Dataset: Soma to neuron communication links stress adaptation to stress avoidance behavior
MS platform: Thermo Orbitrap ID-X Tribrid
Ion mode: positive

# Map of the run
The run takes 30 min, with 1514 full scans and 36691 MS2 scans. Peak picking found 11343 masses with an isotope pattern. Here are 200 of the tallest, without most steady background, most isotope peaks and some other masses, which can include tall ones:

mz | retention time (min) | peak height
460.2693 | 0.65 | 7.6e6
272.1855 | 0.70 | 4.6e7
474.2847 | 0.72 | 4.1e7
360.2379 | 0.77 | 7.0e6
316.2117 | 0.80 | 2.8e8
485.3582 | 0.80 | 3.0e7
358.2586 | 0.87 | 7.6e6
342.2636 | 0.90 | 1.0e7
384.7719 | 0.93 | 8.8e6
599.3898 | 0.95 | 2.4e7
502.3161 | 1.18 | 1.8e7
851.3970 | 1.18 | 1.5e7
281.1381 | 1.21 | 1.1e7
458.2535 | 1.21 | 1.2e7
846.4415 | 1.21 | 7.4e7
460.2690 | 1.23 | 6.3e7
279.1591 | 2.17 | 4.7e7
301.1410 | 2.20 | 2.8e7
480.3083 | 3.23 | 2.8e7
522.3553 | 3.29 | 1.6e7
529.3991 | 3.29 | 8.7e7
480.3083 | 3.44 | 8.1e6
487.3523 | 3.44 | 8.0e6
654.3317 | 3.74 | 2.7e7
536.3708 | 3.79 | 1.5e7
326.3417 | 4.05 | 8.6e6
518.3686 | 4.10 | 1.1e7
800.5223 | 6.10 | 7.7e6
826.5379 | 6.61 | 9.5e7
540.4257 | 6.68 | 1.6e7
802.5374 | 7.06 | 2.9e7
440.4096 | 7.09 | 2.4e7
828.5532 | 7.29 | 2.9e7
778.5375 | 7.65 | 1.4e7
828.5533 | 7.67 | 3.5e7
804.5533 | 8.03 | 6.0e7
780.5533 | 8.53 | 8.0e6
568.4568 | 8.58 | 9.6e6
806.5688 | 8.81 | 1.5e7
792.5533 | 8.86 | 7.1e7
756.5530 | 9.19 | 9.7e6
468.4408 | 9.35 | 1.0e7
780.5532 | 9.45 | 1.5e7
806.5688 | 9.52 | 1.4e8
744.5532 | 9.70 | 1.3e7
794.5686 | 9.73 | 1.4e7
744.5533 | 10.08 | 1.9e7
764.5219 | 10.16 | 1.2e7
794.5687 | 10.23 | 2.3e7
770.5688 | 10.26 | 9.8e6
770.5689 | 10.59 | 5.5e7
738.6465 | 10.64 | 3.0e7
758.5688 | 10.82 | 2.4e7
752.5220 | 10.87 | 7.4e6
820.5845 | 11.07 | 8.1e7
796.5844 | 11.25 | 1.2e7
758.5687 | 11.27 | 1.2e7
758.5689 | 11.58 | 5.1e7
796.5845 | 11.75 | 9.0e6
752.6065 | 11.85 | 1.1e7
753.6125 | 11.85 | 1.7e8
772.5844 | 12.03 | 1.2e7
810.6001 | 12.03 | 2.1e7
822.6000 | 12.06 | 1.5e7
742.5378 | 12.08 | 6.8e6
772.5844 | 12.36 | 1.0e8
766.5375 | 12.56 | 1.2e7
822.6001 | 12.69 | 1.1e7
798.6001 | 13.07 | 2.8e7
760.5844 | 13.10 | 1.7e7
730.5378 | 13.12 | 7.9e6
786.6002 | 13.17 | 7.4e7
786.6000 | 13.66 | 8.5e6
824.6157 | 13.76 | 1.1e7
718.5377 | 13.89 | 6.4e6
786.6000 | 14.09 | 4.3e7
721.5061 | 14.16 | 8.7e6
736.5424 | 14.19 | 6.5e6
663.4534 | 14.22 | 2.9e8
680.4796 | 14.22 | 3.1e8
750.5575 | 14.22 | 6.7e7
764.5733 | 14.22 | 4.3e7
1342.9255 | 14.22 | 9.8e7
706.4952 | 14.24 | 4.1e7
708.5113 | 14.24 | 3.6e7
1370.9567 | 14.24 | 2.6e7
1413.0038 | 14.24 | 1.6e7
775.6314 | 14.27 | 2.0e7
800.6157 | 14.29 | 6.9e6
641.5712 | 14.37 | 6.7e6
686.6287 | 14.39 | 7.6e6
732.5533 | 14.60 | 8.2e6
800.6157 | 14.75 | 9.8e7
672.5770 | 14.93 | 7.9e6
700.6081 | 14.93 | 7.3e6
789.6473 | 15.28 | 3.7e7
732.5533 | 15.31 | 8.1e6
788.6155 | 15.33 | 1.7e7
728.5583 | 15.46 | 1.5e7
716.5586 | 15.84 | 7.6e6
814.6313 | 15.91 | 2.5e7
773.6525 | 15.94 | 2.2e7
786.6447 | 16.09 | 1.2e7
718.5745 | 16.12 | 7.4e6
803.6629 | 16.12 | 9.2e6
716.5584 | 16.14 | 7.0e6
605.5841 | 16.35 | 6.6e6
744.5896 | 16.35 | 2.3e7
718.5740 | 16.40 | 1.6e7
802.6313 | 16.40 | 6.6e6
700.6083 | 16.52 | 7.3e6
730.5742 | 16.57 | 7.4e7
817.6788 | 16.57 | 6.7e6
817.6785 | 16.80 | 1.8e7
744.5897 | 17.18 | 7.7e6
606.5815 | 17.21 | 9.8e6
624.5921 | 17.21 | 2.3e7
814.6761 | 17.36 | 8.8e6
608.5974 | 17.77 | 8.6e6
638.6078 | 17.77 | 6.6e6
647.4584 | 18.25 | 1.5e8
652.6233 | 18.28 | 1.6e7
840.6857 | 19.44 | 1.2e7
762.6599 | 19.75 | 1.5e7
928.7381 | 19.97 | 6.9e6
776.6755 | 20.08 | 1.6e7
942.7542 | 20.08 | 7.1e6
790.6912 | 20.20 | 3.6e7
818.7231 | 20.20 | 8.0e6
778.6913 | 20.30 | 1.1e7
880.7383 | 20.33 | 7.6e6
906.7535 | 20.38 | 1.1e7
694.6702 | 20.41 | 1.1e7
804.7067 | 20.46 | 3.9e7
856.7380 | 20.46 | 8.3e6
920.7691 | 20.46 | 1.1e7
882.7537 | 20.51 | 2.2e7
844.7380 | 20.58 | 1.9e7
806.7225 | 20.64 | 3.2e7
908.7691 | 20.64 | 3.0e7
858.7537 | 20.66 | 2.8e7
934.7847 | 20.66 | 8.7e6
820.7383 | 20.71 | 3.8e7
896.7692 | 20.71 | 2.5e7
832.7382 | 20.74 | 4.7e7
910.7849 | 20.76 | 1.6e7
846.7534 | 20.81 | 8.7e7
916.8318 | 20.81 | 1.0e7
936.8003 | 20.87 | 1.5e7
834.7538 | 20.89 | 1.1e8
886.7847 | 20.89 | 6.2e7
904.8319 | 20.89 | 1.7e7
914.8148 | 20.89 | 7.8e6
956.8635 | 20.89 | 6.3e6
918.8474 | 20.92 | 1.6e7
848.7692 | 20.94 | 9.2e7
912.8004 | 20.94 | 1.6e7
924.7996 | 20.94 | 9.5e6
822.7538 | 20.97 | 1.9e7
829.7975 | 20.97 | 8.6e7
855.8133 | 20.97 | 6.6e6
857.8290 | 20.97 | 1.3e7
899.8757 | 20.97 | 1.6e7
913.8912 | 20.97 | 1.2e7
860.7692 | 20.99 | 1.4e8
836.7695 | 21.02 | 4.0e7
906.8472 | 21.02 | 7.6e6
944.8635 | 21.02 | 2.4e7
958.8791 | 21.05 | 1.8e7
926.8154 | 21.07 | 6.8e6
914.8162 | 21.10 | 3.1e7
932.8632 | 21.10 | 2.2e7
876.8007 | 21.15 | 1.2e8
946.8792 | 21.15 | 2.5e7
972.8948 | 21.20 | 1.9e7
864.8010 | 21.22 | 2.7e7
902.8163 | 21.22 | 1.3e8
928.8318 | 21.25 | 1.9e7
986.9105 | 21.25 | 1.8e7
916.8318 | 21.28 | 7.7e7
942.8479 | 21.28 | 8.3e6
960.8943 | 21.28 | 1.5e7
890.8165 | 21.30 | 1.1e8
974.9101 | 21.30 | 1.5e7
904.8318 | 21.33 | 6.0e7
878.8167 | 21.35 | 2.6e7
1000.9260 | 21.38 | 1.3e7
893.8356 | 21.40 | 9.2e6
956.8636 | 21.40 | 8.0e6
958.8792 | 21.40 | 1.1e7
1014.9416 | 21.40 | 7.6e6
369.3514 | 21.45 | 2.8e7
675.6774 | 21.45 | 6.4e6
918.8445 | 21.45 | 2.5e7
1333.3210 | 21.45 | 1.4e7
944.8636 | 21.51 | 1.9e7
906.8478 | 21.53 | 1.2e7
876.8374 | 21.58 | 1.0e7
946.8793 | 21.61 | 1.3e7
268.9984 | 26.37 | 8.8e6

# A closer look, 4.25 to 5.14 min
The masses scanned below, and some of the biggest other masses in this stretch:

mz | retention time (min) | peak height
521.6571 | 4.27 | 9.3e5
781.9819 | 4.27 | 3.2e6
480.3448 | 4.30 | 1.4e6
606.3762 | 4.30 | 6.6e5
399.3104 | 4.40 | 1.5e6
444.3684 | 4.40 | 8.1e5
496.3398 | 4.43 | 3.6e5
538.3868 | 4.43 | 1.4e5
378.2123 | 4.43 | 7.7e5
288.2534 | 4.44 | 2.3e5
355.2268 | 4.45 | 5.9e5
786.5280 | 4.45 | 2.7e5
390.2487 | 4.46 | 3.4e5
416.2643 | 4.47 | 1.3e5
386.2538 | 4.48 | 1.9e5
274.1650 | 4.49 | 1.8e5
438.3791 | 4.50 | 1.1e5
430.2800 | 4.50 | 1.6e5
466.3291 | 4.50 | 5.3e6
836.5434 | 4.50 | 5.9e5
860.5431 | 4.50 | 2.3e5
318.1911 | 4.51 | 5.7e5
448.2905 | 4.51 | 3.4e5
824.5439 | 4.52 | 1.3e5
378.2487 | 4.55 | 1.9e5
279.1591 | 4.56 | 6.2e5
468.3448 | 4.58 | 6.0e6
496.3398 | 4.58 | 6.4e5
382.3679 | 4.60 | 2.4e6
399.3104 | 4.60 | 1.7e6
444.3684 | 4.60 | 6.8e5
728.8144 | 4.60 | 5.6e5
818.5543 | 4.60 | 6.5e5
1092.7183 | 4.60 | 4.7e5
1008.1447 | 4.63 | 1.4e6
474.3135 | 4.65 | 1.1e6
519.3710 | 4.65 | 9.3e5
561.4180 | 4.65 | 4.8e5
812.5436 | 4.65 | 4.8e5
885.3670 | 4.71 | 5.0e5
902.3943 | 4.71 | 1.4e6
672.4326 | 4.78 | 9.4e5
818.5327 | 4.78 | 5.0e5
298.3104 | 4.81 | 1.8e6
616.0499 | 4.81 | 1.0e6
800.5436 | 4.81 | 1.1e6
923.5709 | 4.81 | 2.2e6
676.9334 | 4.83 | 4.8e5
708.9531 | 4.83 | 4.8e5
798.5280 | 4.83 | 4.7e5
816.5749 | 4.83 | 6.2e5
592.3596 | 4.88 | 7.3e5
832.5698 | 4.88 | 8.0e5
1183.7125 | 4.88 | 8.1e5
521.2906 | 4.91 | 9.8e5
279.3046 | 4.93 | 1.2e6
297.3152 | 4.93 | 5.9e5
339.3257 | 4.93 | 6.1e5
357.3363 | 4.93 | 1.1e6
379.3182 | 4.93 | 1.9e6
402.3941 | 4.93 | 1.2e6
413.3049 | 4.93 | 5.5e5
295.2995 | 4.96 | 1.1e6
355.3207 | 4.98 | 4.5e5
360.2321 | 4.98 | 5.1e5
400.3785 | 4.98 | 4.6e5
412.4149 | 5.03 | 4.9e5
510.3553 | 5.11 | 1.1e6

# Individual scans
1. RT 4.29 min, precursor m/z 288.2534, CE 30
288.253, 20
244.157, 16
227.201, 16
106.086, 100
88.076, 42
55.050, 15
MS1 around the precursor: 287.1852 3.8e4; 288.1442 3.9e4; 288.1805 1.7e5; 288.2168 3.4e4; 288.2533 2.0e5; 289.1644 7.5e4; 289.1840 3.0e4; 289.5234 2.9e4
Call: Lauryl diethanolamide, CCCCCCCCCCCC(=O)N(CCO)CCO or a close isomer (C16H33NO3, [M+H]+).
Ranked candidates for C16H33NO3 [M+H]+:
Lauryl diethanolamide, CCCCCCCCCCCC(=O)N(CCO)CCO (0.16)
not listed (0.84)

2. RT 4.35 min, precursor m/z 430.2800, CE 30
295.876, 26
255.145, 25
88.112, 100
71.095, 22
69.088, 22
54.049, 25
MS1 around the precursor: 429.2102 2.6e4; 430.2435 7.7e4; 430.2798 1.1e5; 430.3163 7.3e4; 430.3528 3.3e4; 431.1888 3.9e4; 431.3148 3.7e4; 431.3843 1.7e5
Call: Low-mass fragments fit 88.112 C5H14N+. No formula scored well. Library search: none. The spectrum may be mixed.

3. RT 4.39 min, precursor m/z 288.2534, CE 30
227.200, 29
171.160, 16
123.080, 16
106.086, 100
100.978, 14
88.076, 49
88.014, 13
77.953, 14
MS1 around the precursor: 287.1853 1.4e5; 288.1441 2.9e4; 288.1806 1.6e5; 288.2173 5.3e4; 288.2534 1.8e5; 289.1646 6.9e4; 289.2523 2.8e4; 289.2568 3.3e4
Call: Lauryl diethanolamide, CCCCCCCCCCCC(=O)N(CCO)CCO or a close isomer (C16H33NO3, [M+H]+).
Ranked candidates for C16H33NO3 [M+H]+:
Lauryl diethanolamide, CCCCCCCCCCCC(=O)N(CCO)CCO (0.15)
not listed (0.85)

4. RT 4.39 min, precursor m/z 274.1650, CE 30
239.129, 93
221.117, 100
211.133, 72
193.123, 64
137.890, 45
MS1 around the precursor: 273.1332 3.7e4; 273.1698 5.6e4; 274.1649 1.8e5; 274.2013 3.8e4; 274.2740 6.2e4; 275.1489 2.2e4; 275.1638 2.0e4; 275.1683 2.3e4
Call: Ion formula C13H24NO5+; adduct and structure open.

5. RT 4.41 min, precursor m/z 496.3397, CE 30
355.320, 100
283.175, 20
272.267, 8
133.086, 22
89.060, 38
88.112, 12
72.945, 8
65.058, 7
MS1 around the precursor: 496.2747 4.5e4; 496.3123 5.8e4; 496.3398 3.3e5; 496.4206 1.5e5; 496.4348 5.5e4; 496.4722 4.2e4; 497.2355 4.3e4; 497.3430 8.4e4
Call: Ion formula C24H51NO7P+; adduct and structure open.

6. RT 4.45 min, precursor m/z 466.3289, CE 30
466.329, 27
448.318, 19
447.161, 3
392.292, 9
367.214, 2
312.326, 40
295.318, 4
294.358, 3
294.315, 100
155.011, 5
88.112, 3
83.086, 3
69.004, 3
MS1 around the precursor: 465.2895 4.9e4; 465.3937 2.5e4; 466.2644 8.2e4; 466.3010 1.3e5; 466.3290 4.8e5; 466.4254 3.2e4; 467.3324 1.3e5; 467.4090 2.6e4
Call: C23H49NO6P+; most likely C23H48NO6P as [M+H]+. No structure assigned.

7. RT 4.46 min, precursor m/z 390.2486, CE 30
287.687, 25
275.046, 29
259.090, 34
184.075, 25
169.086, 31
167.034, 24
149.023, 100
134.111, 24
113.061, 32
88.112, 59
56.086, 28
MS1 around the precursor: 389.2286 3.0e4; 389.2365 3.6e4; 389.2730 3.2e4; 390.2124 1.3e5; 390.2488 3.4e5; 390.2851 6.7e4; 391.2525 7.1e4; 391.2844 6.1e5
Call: Best ion formula, uncertain: C19H36NO7+. The call may need more than this one scan.

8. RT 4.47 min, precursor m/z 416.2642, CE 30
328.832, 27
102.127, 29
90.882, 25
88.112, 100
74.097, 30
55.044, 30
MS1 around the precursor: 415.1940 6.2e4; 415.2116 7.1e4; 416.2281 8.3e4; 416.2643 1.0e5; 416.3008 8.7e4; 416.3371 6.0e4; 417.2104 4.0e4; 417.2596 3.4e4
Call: Low-mass fragments fit 102.127 C6H16N+, 88.112 C5H14N+, 74.097 C4H12N+. Candidate ion formulas, none certain: C21H38NO7+ 0.64. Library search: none. The spectrum may be mixed.

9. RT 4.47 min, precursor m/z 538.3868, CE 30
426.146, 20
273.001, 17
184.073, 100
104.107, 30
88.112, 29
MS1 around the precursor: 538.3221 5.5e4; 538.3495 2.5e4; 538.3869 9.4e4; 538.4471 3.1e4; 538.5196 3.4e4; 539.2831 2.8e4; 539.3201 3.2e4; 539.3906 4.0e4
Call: C27H57NO7P+; most likely C27H56NO7P as [M+H]+. No structure assigned. The spectrum may be mixed.

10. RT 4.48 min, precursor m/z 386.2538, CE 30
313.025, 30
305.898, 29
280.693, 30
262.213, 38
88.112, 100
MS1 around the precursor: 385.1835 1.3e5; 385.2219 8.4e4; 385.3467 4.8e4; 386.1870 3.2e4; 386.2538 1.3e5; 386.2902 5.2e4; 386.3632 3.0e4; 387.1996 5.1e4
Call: Best ion formula, uncertain: C20H36NO6+. This scan alone may not settle the call. The spectrum may be mixed.

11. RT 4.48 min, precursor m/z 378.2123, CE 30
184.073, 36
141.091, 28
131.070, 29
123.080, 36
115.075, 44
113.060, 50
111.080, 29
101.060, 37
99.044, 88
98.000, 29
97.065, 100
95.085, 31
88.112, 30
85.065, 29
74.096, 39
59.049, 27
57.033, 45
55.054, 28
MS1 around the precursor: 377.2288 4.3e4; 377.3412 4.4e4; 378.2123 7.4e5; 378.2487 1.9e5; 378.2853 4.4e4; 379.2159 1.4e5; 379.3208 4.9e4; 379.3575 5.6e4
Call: Low-mass fragments fit 115.075 C6H11O2+, 113.060 C6H9O2+, 99.044 C5H7O2+, 97.065 C6H9O+, 57.033 C3H5O+. Candidate ion formulas, none certain: C17H32NO8+ 0.89. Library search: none.

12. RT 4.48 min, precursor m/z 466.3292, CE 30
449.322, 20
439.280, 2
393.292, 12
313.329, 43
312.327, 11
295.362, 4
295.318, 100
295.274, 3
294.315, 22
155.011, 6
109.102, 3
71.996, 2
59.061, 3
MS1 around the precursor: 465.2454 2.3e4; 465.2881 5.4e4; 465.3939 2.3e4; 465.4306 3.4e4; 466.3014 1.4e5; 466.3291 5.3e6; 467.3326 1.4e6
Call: Ion formula C23H49NO6P+; adduct and structure open. This scan alone may not settle the call.

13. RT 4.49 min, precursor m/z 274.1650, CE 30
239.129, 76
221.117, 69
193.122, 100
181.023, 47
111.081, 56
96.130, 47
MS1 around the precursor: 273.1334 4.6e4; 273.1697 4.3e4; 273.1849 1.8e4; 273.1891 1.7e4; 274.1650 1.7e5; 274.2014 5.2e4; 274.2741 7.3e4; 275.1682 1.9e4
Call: C13H24NO5+; most likely C13H20O5 as [M+NH4]+. No structure assigned.

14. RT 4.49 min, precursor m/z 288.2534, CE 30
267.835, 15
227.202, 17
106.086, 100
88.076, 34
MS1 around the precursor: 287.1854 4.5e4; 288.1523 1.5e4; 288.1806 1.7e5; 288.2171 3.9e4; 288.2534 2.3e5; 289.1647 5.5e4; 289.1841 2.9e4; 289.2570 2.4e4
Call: Lauryl diethanolamide, CCCCCCCCCCCC(=O)N(CCO)CCO or a close isomer (C16H33NO3, [M+H]+).
Ranked candidates for C16H33NO3 [M+H]+:
Lauryl diethanolamide, CCCCCCCCCCCC(=O)N(CCO)CCO (0.16)
not listed (0.84)

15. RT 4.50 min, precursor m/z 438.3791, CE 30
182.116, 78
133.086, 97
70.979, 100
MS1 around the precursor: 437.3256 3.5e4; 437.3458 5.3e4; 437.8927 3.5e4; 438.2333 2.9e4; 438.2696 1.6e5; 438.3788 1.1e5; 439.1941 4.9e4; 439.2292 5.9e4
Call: Ion formula C23H52NO6+; adduct and structure open. This scan alone may not settle the call. The spectrum may be mixed.

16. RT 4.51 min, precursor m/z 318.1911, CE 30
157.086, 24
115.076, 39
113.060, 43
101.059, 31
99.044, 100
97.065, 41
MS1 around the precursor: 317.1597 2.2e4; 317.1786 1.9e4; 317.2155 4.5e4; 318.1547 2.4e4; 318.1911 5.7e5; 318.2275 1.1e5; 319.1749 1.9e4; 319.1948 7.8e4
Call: C15H28NO6+; most likely C15H24O6 as [M+NH4]+. No structure assigned.

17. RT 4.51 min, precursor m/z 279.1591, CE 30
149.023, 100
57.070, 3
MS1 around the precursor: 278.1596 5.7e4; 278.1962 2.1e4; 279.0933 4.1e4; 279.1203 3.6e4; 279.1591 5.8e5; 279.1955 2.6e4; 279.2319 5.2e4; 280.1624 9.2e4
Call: Ion formula C16H23O4+; adduct and structure open.
Ranked candidates for C16H22O4 [M+H]+:
Dibutyl phthalate, CCCCOC(=O)c1ccccc1C(=O)OCCCC (0.26)
Diisobutyl phthalate, CC(C)COC(=O)c1ccccc1C(=O)OCC(C)C (0.09)
Octyl hydrogen phthalate, CCCCCCCCOC(=O)c1ccccc1C(=O)O (0.08)
2-(2-methylheptoxycarbonyl)benzoic acid, CCCCCC(C)COC(=O)c1ccccc1C(=O)O (0.03)
not listed (0.54)

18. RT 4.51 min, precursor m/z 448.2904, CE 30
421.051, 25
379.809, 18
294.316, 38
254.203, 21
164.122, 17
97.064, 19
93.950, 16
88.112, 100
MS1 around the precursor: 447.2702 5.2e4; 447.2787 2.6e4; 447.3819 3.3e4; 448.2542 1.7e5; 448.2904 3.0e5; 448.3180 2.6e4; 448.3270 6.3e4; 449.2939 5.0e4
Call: Low-mass fragments fit 97.064 C6H9O+, 88.112 C5H14N+. Candidate ion formulas, none certain: C22H42NO8+ 0.66. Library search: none.

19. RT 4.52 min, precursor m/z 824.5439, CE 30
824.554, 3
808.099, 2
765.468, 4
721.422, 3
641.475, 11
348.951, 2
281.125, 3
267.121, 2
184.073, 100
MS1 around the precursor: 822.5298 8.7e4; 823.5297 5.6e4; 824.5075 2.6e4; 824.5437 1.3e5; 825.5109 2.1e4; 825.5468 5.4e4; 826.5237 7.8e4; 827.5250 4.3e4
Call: Ion formula C45H79NO10P+; adduct and structure open.

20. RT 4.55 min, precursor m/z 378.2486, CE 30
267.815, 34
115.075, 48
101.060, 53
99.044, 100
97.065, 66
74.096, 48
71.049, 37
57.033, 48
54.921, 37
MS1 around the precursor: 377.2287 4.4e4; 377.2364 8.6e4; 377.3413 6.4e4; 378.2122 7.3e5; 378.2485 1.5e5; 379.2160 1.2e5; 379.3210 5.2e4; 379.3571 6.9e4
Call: Ion formula C18H36NO7+; adduct and structure open.

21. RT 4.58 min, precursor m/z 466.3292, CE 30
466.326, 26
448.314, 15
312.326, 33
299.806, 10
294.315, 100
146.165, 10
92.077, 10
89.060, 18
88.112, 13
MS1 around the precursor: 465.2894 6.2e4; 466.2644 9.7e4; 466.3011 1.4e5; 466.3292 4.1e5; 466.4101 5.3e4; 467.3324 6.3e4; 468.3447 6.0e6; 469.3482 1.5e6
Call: C23H49NO6P+; most likely C23H48NO6P as [M+H]+. No structure assigned.

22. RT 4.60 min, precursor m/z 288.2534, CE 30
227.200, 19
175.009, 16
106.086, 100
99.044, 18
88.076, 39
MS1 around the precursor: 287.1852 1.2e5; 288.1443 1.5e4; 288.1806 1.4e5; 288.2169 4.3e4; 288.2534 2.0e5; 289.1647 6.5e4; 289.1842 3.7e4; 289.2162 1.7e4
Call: Lauryl diethanolamide, CCCCCCCCCCCC(=O)N(CCO)CCO or a close isomer (C16H33NO3, [M+H]+).
Ranked candidates for C16H33NO3 [M+H]+:
Lauryl diethanolamide, CCCCCCCCCCCC(=O)N(CCO)CCO (0.16)
not listed (0.84)

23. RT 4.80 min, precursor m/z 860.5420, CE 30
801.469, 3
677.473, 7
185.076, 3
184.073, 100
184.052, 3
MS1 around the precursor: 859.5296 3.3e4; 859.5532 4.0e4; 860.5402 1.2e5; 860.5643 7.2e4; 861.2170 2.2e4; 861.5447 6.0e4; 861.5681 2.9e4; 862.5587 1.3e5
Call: Best ion formula, uncertain: C46H80NNaO10P+. Another ion of the same compound would help confirm this.

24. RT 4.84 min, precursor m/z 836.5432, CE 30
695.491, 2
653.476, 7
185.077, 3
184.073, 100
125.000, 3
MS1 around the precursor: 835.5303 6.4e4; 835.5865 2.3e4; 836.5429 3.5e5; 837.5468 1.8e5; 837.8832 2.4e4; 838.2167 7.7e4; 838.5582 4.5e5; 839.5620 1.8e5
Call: Tentatively CCCc1oc(CCCCCCCCC(=O)OCC(COP(=O)([O-])OCC[N+](C)(C)C)OC(=O)CCCC=CCC=CCC=CCC=CCCCCCO)c(C)c1C or a related isomer (C46H78NO10P, [M+H]+).

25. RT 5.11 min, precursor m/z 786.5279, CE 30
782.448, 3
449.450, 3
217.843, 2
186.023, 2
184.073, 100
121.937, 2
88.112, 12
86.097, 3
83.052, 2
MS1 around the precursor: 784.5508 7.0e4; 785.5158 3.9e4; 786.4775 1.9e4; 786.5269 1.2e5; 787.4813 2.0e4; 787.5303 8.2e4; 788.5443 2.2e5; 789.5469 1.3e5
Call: Ion formula C42H77NO10P+; adduct and structure open. Class: Glycerophospholipids.

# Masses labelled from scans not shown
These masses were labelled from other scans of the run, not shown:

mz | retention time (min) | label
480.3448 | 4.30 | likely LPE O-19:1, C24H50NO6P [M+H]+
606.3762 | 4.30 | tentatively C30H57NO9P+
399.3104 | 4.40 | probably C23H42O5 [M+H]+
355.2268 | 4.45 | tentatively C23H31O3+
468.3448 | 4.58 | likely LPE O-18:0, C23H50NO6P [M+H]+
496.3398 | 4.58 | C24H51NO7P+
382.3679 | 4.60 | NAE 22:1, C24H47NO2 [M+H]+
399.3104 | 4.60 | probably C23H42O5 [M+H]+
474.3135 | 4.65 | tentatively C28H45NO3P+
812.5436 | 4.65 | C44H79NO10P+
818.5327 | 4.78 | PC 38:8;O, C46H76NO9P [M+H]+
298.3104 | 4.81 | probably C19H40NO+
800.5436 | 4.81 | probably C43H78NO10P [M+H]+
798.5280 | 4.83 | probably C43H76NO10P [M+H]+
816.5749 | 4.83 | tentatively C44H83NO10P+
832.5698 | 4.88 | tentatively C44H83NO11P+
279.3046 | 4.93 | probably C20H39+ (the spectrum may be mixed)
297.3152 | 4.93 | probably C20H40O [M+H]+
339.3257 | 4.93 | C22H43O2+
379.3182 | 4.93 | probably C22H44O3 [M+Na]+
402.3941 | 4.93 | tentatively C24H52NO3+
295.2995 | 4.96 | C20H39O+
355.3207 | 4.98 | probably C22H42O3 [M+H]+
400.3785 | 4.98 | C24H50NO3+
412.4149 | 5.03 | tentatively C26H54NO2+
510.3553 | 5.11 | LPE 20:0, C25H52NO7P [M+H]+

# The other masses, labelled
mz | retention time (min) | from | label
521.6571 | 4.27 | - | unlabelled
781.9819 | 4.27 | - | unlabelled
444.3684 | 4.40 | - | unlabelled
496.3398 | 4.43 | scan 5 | C24H51NO7P+
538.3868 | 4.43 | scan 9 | probably C27H56NO7P [M+H]+ (the spectrum may be mixed)
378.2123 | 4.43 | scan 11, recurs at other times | unlabelled (perhaps background, or a peak's tail)
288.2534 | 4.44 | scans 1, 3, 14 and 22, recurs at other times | Lauryl diethanolamide or an isomer, C16H33NO3 [M+H]+, usually a lab contaminant (perhaps background, or a peak's tail)
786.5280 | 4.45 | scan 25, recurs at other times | C42H77NO10P+ (perhaps background, or a peak's tail)
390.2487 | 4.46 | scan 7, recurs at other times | tentatively C19H36NO7+ (perhaps background, or a peak's tail)
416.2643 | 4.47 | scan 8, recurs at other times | unlabelled (perhaps background, or a peak's tail)
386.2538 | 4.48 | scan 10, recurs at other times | tentatively C20H36NO6+ (the spectrum may be mixed) (perhaps background, or a peak's tail)
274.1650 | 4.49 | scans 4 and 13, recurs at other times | probably C13H20O5 [M+NH4]+ (perhaps background, or a peak's tail)
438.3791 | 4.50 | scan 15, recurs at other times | probably C23H52NO6+ (the spectrum may be mixed) (perhaps background, or a peak's tail)
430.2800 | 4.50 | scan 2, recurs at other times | unlabelled (perhaps background, or a peak's tail)
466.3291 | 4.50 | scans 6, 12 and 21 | probably C23H48NO6P [M+H]+
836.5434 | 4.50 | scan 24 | tentatively CCCc1oc(CCCCCCCCC(=O)OCC(COP(=O)([O-])OCC[N+](C)(C)C)OC(=O)CCCC=CCC=CCC=CCC=CCCCCCO)c(C)c1C or an isomer, C46H78NO10P [M+H]+
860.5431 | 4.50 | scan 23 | tentatively C46H80NNaO10P+
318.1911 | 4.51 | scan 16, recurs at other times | probably C15H24O6 [M+NH4]+ (perhaps background, or a peak's tail)
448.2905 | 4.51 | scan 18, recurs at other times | unlabelled (perhaps background, or a peak's tail)
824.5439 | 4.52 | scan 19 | C45H79NO10P+
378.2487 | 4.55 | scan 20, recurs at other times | C18H36NO7+ (perhaps background, or a peak's tail)
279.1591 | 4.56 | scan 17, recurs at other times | C16H23O4+ (perhaps background, or a peak's tail)
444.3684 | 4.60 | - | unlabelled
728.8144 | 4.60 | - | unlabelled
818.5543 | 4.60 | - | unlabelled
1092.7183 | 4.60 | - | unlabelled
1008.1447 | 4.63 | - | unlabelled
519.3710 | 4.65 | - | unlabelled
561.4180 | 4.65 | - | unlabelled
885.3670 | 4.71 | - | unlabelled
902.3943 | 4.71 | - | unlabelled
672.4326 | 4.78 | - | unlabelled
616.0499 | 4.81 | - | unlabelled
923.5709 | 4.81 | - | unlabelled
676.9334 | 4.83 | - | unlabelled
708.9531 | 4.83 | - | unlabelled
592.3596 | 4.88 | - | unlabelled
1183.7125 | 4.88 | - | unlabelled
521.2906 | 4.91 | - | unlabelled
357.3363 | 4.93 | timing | probably [M+H]+ of the molecule that gives 379.3182 (C22H44O3)
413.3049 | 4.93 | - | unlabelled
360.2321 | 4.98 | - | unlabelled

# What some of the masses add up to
- At 4.93 min, 2 masses probably come from one molecule, C22H44O3: 379.3182 [M+Na]+ and 357.3363 [M+H]+.